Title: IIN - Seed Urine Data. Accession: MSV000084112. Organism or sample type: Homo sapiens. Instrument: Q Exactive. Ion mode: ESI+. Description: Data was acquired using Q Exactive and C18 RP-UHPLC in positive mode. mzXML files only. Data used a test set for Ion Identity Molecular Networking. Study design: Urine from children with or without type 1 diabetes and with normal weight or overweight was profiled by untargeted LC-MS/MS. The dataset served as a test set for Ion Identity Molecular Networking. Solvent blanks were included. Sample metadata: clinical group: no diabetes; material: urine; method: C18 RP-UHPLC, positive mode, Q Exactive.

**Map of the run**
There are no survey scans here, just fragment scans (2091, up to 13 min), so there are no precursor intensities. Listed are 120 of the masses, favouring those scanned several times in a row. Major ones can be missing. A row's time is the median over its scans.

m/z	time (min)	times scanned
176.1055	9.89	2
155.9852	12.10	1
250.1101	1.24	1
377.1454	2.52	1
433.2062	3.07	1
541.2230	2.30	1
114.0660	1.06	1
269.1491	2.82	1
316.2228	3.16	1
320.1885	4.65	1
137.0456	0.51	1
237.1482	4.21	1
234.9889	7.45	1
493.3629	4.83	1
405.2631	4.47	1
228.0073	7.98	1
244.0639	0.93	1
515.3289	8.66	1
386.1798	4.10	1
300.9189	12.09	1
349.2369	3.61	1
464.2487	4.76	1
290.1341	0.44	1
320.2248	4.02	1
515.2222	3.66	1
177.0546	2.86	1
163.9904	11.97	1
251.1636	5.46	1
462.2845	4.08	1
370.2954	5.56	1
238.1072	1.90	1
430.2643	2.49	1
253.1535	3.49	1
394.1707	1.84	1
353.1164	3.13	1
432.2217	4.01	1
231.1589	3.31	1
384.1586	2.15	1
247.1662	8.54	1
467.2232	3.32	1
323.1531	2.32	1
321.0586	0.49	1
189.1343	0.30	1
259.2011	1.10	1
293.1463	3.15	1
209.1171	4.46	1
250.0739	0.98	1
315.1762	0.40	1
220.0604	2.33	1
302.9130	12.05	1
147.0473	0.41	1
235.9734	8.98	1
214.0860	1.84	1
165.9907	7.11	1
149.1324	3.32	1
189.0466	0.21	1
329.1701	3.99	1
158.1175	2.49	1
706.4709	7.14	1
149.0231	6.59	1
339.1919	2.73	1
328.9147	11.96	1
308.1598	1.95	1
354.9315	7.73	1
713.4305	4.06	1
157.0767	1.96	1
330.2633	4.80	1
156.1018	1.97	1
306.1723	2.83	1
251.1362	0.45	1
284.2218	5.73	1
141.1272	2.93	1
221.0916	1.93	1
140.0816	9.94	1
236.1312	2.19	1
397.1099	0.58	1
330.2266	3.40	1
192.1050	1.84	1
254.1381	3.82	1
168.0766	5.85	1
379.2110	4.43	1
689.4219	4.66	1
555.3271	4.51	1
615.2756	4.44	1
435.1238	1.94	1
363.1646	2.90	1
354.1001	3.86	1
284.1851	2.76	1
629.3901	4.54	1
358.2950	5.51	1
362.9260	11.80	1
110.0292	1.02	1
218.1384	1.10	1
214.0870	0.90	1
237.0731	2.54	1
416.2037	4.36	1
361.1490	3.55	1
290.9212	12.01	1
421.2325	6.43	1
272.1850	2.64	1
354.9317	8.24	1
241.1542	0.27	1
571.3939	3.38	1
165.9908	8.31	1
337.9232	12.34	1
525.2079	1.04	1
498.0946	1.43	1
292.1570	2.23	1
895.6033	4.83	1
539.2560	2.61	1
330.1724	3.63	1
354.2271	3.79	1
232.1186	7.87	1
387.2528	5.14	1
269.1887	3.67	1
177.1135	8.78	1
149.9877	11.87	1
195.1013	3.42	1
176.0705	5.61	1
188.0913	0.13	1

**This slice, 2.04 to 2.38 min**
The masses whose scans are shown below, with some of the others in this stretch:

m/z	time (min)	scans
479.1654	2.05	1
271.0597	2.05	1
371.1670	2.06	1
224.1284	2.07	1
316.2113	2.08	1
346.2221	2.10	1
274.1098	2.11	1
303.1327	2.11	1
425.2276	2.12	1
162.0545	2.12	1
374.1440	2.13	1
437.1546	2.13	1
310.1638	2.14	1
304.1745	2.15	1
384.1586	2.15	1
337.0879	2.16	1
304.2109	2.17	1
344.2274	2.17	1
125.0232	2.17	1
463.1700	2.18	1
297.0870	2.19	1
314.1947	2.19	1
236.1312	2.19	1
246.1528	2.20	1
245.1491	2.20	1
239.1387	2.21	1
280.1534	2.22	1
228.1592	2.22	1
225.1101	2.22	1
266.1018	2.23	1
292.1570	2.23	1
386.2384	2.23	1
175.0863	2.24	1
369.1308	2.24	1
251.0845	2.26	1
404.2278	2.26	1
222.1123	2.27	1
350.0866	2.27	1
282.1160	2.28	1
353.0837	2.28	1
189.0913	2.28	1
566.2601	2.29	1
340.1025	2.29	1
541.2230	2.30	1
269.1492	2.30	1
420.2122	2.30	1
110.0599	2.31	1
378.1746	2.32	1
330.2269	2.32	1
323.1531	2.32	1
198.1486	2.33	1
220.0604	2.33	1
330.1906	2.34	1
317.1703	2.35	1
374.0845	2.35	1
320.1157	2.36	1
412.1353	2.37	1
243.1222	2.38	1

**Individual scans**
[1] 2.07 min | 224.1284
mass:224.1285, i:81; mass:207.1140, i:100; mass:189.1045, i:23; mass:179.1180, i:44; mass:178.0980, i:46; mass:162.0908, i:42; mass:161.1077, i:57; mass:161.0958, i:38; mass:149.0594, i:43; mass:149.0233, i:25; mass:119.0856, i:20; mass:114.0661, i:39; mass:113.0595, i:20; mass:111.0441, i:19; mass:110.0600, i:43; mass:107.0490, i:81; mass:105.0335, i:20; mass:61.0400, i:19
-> Ion formula probably C12H18NO3+. The call may need more than this one scan. Confidence 0.55.
Peak formulas, by exact mass:
  224.1285 precursor
  178.0980 C11H14O2+•
  162.0908 C10H12NO+ (C2H6O2 lost)
  161.0958 C11H13O+ (CH5NO2 lost)
  149.0594 C9H9O2+ (C3H9NO lost)
  119.0856 C9H11+
  113.0595 C6H9O2+
  111.0441 C6H7O2+
  110.0600 C6H8NO+
  107.0490 C7H7O+
  105.0335 C7H5O+

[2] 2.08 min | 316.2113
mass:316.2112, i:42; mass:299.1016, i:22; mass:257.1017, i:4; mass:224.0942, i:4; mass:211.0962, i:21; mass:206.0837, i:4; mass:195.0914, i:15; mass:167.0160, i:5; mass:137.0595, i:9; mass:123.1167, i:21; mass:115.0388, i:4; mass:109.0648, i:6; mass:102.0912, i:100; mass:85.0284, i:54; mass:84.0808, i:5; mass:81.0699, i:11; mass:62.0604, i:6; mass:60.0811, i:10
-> Level 3: CAR 9:1;O | C16H29NO5 | [M+H]+. The places of the oxygens and of any double bond are not determined.
Peak formulas, by exact mass:
  316.2112 precursor
  137.0595 C8H9O2+
  123.1167 C9H15+
  115.0388 C5H7O3+
  109.0648 C7H9O+
  102.0912 C5H12NO+
  85.0284 C4H5O2+
  84.0808 C5H10N+
  81.0699 C6H9+
  62.0604 C2H8NO+
  60.0811 C3H10N+

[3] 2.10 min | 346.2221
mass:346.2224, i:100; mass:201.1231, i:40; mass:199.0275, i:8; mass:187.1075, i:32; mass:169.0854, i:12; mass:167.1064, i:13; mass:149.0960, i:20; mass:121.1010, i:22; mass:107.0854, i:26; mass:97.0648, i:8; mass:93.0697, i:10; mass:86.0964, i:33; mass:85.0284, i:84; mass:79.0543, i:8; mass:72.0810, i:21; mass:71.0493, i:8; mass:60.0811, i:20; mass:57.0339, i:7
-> [M+H]+ of CAR 10:1;O2, C17H31NO6 (rule-based lipid annotation). The places of the oxygens and of any double bond are not determined.
Peak formulas, by exact mass:
  346.2224 precursor
  169.0854 C9H13O3+
  167.1064 C10H15O2+
  149.0960 C10H13O+
  121.1010 C9H13+
  107.0854 C8H11+
  97.0648 C6H9O+
  93.0697 C7H9+
  86.0964 C5H12N+
  85.0284 C4H5O2+
  79.0543 C6H7+
  72.0810 C4H10N+
  71.0493 C4H7O+
  60.0811 C3H10N+
  57.0339 C3H5O+

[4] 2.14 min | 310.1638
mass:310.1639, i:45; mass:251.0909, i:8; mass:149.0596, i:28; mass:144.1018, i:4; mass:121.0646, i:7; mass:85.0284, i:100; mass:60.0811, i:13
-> Composition C16H24NO5+; not identified further. Confidence 0.94. Class: Fatty Acyls.
Peak formulas, by exact mass:
  310.1639 precursor
  251.0909 C13H15O5+ (C3H9N lost)
  149.0596 C9H9O2+
  121.0646 C8H9O+
  85.0284 C4H5O2+
  60.0811 C3H10N+

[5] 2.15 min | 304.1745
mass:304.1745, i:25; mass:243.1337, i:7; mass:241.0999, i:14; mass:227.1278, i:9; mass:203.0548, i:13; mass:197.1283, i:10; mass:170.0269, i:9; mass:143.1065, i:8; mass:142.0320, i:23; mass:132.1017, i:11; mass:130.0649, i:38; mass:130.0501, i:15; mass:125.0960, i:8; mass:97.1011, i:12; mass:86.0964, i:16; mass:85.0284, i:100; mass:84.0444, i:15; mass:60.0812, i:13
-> CAR 7:1;O2, C14H25NO6, [M+H]+; acylcarnitine by its class-specific fragments. The places of the oxygens and of any double bond are not determined.
Peak formulas, by exact mass:
  304.1745 precursor
  227.1278 C12H19O4+ (C2H7NO2 lost)
  203.0548 C8H11O6+
  143.1065 C8H15O2+
  132.1017 C6H14NO2+
  130.0649 C9H8N+
  130.0501 C5H8NO3+
  125.0960 C8H13O+
  97.1011 C7H13+
  86.0964 C5H12N+
  85.0284 C4H5O2+
  84.0444 C4H6NO+
  60.0812 C3H10N+

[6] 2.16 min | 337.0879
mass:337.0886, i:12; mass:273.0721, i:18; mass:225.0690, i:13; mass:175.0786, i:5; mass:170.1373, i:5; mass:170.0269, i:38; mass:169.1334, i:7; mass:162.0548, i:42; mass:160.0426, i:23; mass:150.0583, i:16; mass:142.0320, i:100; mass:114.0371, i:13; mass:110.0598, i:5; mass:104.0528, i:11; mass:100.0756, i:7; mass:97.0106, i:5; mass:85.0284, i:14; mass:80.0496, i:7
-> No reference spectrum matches. Ranked ion formulas (unconfirmed): C12H21N2O5S2+ 0.44. Precursor loses CH2O2 + H2O to 273.0721. Small ions: 100.0756 C5H10NO+, 85.0284 C4H5O2+, 80.0496 C5H6N+.

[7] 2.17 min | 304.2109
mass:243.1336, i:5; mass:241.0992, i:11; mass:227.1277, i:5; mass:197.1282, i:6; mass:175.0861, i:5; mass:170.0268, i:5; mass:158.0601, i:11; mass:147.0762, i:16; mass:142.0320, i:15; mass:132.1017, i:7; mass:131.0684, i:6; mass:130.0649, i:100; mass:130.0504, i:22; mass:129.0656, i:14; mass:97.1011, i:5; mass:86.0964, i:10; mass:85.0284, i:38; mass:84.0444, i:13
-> Probably CAR 8:0;O, C15H29NO5, as [M+H]+. Confidence 0.71.
Peak formulas, by exact mass:
  227.1277 C12H19O4+
  132.1017 C6H14NO2+
  130.0649 C9H8N+
  130.0504 C5H8NO3+
  97.1011 C7H13+
  86.0964 C5H12N+
  85.0284 C4H5O2+
  84.0444 C4H6NO+

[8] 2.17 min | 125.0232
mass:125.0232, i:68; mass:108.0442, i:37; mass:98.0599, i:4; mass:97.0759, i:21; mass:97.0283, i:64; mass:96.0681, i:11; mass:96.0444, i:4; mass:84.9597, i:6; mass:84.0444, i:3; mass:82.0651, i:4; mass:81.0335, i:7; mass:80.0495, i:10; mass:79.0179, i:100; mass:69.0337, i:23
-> C6H5O3+; most likely C6H4O3 as [M+H]+. No structure assigned. Confidence 0.72.
Structure candidates for C6H4O3 [M+H]+, most likely first:
  2,5-Furandicarboxaldehyde, O=Cc1ccc(C=O)o1: 0.12
  6-oxopyran-3-carbaldehyde, O=Cc1ccc(=O)oc1: 0.04
  2-(5-oxofuran-2-ylidene)acetaldehyde, O=CC=C1C=CC(=O)O1: 0.04
  7,8-dioxabicyclo[4.2.0]octa-1,3,5-trien-2-ol, Oc1cccc2ooc12: 0.03
  not listed: 0.77
Peak formulas, by exact mass:
  125.0232 precursor
  97.0283 C5H5O2+ (CO lost)
  81.0335 C5H5O+ (CO2 lost)
  79.0179 C5H3O+ (CH2O2 lost)
  69.0337 C4H5O+ (C2O2 lost)

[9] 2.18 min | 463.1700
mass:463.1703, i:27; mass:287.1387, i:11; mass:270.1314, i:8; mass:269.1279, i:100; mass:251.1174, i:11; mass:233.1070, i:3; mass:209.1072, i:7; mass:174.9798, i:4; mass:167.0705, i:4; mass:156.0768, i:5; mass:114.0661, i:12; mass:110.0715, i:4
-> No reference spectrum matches. Ranked ion formulas (unconfirmed): C16H28N6O8P+ 0.12. Precursor loses C6H8O6 to 287.1387. Small ions: 114.0661 C4H8N3O+.

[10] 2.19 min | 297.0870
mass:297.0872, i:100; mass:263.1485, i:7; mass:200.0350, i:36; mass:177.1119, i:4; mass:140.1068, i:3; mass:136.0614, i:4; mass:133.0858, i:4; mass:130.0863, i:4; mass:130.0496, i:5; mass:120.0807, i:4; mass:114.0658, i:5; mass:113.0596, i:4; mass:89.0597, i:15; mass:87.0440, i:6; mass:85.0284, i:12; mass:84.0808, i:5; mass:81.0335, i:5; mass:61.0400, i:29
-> C11H18N2NaO4S+; most likely C11H18N2O4S as [M+Na]+. No structure assigned. Another ion of the same compound would help confirm this. Confidence 0.78.
Peak formulas, by exact mass:
  297.0872 precursor
  200.0350 C6H11NNaO3S+ (C5H7NO lost)
  177.1119 C8H17O4+
  140.1068 C8H14NO+
  133.0858 C6H13O3+
  130.0863 C6H12NO2+
  130.0496 C5H8NO3+
  120.0807 C8H10N+
  113.0596 C6H9O2+
  89.0597 C4H9O2+
  87.0440 C4H7O2+
  85.0284 C4H5O2+
  84.0808 C5H10N+
  81.0335 C5H5O+

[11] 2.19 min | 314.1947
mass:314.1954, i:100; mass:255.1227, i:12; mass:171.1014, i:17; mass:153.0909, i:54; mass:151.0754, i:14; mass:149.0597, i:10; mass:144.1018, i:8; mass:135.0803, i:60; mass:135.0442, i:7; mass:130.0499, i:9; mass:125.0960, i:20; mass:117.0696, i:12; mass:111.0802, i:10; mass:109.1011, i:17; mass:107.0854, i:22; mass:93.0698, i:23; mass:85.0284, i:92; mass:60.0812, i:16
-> Lipid: CAR 9:2;O (C16H27NO5, [M+H]+).
Peak formulas, by exact mass:
  314.1954 precursor
  255.1227 C13H19O5+ (C3H9N lost)
  171.1014 C9H15O3+
  153.0909 C9H13O2+
  151.0754 C9H11O2+
  149.0597 C9H9O2+
  144.1018 C7H14NO2+
  135.0803 C9H11O+
  135.0442 C8H7O2+
  130.0499 C5H8NO3+
  125.0960 C8H13O+
  117.0696 C9H9+
  111.0802 C7H11O+
  109.1011 C8H13+
  107.0854 C8H11+
  93.0698 C7H9+
  85.0284 C4H5O2+
  60.0812 C3H10N+

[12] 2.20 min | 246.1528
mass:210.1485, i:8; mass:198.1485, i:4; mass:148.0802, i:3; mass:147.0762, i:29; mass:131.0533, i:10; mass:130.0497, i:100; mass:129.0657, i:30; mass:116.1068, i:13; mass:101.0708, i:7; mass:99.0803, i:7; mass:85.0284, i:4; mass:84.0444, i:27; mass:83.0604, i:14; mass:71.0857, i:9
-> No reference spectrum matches. No formula scored well. Small ions: 116.1068 C6H14NO+, 99.0803 C6H11O+, 84.0444 C4H6NO+, 71.0857 C5H11+. Commonly read as 84.0444 (glutamate or glutamine fragment), though other structures fit.

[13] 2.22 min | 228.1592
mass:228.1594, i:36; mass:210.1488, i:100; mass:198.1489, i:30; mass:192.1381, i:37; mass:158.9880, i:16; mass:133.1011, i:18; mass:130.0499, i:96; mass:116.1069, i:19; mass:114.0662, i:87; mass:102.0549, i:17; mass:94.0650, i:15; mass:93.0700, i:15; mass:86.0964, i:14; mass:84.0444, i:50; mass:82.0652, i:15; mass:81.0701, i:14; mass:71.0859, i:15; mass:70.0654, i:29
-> Composition C12H22NO3+; not identified further. Confidence 1.00.
Peak formulas, by exact mass:
  228.1594 precursor
  210.1488 C12H20NO2+ (H2O lost)
  198.1489 C11H20NO2+ (CH2O lost)
  192.1381 C12H18NO+ (2 H2O lost)
  133.1011 C10H13+
  130.0499 C5H8NO3+ (C7H14 lost)
  116.1069 C6H14NO+
  102.0549 C4H8NO2+
  94.0650 C6H8N+
  93.0700 C7H9+
  86.0964 C5H12N+
  84.0444 C4H6NO+
  82.0652 C5H8N+
  81.0701 C6H9+
  71.0859 C5H11+
  70.0654 C4H8N+

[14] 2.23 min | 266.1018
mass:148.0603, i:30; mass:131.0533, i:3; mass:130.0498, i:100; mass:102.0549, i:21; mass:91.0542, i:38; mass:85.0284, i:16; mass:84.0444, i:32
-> Putatively N-Phenylacetylglutamic acid (C13H15NO5, [M+H]+): O=C(O)CCC(NC(=O)Cc1ccccc1)C(=O)O.
Peak formulas, by exact mass:
  148.0603 C5H10NO4+
  130.0498 C5H8NO3+
  102.0549 C4H8NO2+
  91.0542 C7H7+ benzyl/tropylium
  85.0284 C4H5O2+
  84.0444 C4H6NO+

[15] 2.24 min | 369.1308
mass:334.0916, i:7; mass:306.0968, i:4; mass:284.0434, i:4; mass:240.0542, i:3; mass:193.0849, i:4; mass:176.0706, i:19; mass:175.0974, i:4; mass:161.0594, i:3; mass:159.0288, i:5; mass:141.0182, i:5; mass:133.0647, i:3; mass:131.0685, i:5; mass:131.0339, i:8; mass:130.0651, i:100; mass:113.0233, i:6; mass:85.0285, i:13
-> C16H21N2O8+; most likely C16H17NO8 as [M+NH4]+. No structure assigned. Confidence 0.81.
Structure candidates for C16H17NO8 [M+NH4]+, most likely first:
  O=C(O)Cc1cn(C2OC(C(=O)O)C(O)C(O)C2O)c2ccccc12 (in silico): 0.11
  not listed: 0.89
Peak formulas, by exact mass:
  334.0916 C16H16NO7+ (H2O + NH3 lost)
  176.0706 C10H10NO2+
  159.0288 C6H7O5+
  141.0182 C6H5O4+
  131.0339 C5H7O4+
  130.0651 C9H8N+
  113.0233 C5H5O3+
  85.0285 C4H5O2+

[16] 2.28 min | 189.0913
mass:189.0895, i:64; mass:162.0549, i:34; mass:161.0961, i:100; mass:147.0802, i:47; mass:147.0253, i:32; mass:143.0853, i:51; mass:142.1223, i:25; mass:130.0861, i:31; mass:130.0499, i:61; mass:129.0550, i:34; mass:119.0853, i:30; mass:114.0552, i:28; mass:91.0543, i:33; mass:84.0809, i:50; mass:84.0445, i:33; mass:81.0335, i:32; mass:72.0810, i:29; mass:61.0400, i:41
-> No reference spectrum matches. No formula scored well. Precursor loses CO to 161.0961, C2H2O to 147.0802, CH2O2 to 143.0853. Small ions: 143.0853 C11H11+, 119.0853 C9H11+, 91.0543 C7H7+, 84.0809 C5H10N+, 81.0335 C5H5O+, 72.0810 C4H10N+. Commonly read as 91.0543 (benzyl or tropylium), 84.0809 (lysine or pipecolate immonium), though other structures fit.

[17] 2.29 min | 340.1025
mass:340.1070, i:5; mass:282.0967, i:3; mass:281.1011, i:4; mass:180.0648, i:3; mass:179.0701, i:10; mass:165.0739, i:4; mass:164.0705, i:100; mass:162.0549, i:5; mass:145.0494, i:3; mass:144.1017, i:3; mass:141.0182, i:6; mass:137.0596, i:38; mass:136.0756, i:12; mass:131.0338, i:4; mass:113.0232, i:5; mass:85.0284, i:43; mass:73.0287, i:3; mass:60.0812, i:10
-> C15H18NO8+; most likely C15H17NO8 as [M+H]+. No structure assigned. Confidence 0.75. Class: Organooxygen compounds.
Structure candidates for C15H17NO8 [M+H]+, most likely first:
  C=CC(=O)Nc1ccc(OC2OC(C(=O)O)C(O)C(O)C2O)cc1: 0.05
  6-Hydroxy-5-methoxyindole glucuronide, COc1cc2cc[nH]c2cc1OC1OC(C(=O)O)C(O)C(O)C1O: 0.05
  5-Hydroxy-6-methoxyindole glucuronide, COc1cc2[nH]ccc2cc1OC1OC(C(=O)O)C(O)C(O)C1O: 0.04
  not listed: 0.86
Peak formulas, by exact mass:
  281.1011 C14H17O6+ (CHNO2 lost)
  179.0701 C10H11O3+
  164.0705 C9H10NO2+
  162.0549 C9H8NO2+
  141.0182 C6H5O4+
  137.0596 C8H9O2+
  136.0756 C8H10NO+
  113.0232 C5H5O3+
  85.0284 C4H5O2+
  60.0812 C3H10N+

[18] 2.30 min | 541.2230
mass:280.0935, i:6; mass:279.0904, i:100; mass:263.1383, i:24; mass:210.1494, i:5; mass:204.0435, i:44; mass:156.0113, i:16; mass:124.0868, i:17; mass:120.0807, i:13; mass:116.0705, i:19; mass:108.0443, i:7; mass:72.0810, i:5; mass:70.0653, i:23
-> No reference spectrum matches. No formula scored well. Small ions: 124.0868 C6H10N3+, 120.0807 C8H10N+, 116.0705 C5H10NO2+, 108.0443 C6H6NO+, 70.0653 C4H8N+. Commonly read as 70.0653 (proline immonium), though other structures fit.

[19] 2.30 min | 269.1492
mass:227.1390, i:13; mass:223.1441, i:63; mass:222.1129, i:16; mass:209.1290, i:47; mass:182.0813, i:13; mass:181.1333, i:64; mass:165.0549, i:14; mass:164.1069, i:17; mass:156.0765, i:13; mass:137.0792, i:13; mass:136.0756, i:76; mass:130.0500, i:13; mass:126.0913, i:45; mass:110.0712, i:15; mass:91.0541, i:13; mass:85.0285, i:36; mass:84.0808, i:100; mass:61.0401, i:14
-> C13H21N2O4+; most likely C13H20N2O4 as [M+H]+. No structure assigned. Confidence 0.97. Class: Carboxylic acids and derivatives.
Structure candidates for C13H20N2O4 [M+H]+, most likely first:
  C#CCCC(=O)NCCCCC(NC(C)=O)C(=O)O (in silico): 0.09
  CC(=O)NC(CCCCNCc1ccco1)C(=O)O: 0.08
  not listed: 0.83
Peak formulas, by exact mass:
  227.1390 C11H19N2O3+ (C2H2O lost)
  223.1441 C12H19N2O2+ (CH2O2 lost)
  222.1129 C12H16NO3+ (CH5NO lost)
  209.1290 C11H17N2O2+ (C2H4O2 lost)
  182.0813 C9H12NO3+ (C4H9NO lost)
  181.1333 C10H17N2O+ (C3H4O3 lost)
  165.0549 C9H9O3+
  164.1069 C10H14NO+
  136.0756 C8H10NO+
  130.0500 C5H8NO3+
  126.0913 C7H12NO+
  91.0541 C7H7+
  85.0285 C4H5O2+
  84.0808 C5H10N+

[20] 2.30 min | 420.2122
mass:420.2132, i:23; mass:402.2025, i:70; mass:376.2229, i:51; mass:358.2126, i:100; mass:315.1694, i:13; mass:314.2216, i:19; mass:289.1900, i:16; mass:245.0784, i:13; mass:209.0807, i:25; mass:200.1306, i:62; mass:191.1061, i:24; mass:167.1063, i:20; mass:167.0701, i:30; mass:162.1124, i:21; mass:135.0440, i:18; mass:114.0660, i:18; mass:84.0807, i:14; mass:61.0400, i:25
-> Ion formula probably C21H30N3O6+. Confidence 0.63.
Peak formulas, by exact mass:
  420.2132 precursor
  402.2025 C21H28N3O5+ (H2O lost)
  376.2229 C20H30N3O4+ (CO2 lost)
  358.2126 C20H28N3O3+ (CH2O3 lost)
  315.1694 C18H23N2O3+
  314.2216 C19H28N3O+
  289.1900 C17H25N2O2+
  245.0784 C12H11N3O3+•
  209.0807 C11H13O4+
  200.1306 C13H16N2+•
  191.1061 C12H15O2+
  167.1063 C10H15O2+
  167.0701 C9H11O3+
  162.1124 C7H16NO3+
  135.0440 C8H7O2+
  114.0660 C4H8N3O+
  84.0807 C5H10N+

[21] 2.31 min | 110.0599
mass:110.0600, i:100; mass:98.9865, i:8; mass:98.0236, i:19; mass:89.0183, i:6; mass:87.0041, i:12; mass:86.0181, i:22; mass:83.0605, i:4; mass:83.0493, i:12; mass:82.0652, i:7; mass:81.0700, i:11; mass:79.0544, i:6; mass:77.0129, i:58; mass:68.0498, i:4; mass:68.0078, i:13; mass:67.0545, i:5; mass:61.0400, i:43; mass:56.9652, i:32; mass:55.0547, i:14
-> Ion formula probably C6H8NO+. Some main peaks are unassigned, so the spectrum may be mixed.

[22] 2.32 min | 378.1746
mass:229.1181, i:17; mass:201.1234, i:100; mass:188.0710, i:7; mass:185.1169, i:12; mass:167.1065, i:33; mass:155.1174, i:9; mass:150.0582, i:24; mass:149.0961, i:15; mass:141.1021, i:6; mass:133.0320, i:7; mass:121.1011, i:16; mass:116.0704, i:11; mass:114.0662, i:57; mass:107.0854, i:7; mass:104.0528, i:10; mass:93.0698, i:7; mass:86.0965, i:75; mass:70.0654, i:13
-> Composition C16H28NO9+; not identified further. A better scan would help confirm this.

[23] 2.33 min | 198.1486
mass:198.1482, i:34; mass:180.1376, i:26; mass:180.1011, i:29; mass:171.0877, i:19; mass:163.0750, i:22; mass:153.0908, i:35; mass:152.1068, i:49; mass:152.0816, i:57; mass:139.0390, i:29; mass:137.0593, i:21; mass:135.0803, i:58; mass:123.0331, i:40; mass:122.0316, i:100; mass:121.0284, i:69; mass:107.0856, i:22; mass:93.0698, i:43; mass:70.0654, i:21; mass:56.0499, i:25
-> Composition C11H20NO2+; not identified further.

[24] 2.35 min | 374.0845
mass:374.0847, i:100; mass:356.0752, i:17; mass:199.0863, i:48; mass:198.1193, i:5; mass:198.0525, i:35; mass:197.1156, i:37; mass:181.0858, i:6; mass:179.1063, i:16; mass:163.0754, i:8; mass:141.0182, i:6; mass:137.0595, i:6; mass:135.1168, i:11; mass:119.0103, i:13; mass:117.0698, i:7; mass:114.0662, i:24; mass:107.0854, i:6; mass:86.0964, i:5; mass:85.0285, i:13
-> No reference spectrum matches. No formula scored well. Precursor loses H2O to 356.0752, C6H8O6 to 198.0525. Small ions: 135.1168 C10H15+, 117.0698 C9H9+, 107.0854 C8H11+, 86.0964 C5H12N+, 85.0285 C4H5O2+.

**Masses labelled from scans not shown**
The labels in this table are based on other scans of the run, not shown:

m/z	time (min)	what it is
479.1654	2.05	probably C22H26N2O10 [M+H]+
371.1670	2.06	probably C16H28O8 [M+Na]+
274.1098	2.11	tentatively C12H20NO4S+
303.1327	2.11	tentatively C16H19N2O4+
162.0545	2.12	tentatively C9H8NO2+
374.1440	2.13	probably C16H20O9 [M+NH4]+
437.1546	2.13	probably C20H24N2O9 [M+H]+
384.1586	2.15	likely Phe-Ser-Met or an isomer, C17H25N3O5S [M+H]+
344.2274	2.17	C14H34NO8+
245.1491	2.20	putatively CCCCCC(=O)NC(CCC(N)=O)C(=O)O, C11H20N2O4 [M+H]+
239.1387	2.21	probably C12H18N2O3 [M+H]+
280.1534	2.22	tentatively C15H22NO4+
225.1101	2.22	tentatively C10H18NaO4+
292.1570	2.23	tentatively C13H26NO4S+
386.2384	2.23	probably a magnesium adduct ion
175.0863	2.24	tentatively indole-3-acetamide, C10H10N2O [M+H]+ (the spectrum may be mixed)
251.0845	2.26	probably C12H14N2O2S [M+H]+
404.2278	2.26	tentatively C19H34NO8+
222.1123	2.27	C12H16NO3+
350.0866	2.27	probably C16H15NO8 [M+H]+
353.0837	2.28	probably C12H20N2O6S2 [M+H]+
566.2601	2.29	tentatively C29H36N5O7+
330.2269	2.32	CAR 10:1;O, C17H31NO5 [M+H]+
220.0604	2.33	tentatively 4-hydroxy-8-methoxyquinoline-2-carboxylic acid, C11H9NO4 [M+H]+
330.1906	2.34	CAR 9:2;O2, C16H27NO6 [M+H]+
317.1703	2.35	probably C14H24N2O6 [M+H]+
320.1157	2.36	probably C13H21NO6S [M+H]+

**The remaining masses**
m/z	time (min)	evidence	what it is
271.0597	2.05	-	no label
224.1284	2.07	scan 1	tentatively C12H18NO3+
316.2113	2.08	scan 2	CAR 9:1;O, C16H29NO5 [M+H]+
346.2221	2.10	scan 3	CAR 10:1;O2, C17H31NO6 [M+H]+
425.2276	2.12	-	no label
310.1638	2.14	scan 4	C16H24NO5+
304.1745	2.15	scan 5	CAR 7:1;O2, C14H25NO6 [M+H]+
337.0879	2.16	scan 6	no label
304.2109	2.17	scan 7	likely CAR 8:0;O, C15H29NO5 [M+H]+
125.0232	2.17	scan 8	probably C6H4O3 [M+H]+
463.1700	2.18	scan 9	no label
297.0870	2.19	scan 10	probably C11H18N2O4S [M+Na]+
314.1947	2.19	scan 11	CAR 9:2;O, C16H27NO5 [M+H]+
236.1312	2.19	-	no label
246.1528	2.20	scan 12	no label
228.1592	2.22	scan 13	C12H22NO3+
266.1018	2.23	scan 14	putatively N-Phenylacetylglutamic acid, C13H15NO5 [M+H]+
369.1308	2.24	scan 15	probably C16H17NO8 [M+NH4]+
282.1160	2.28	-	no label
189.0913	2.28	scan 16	no label
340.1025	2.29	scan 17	probably C15H17NO8 [M+H]+
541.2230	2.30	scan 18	no label
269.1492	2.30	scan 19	probably C13H20N2O4 [M+H]+
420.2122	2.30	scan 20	tentatively C21H30N3O6+
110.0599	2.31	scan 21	tentatively C6H8NO+ (the spectrum may be mixed)
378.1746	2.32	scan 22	probably C16H28NO9+
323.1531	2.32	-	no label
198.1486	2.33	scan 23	probably C11H20NO2+
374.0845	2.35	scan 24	no label
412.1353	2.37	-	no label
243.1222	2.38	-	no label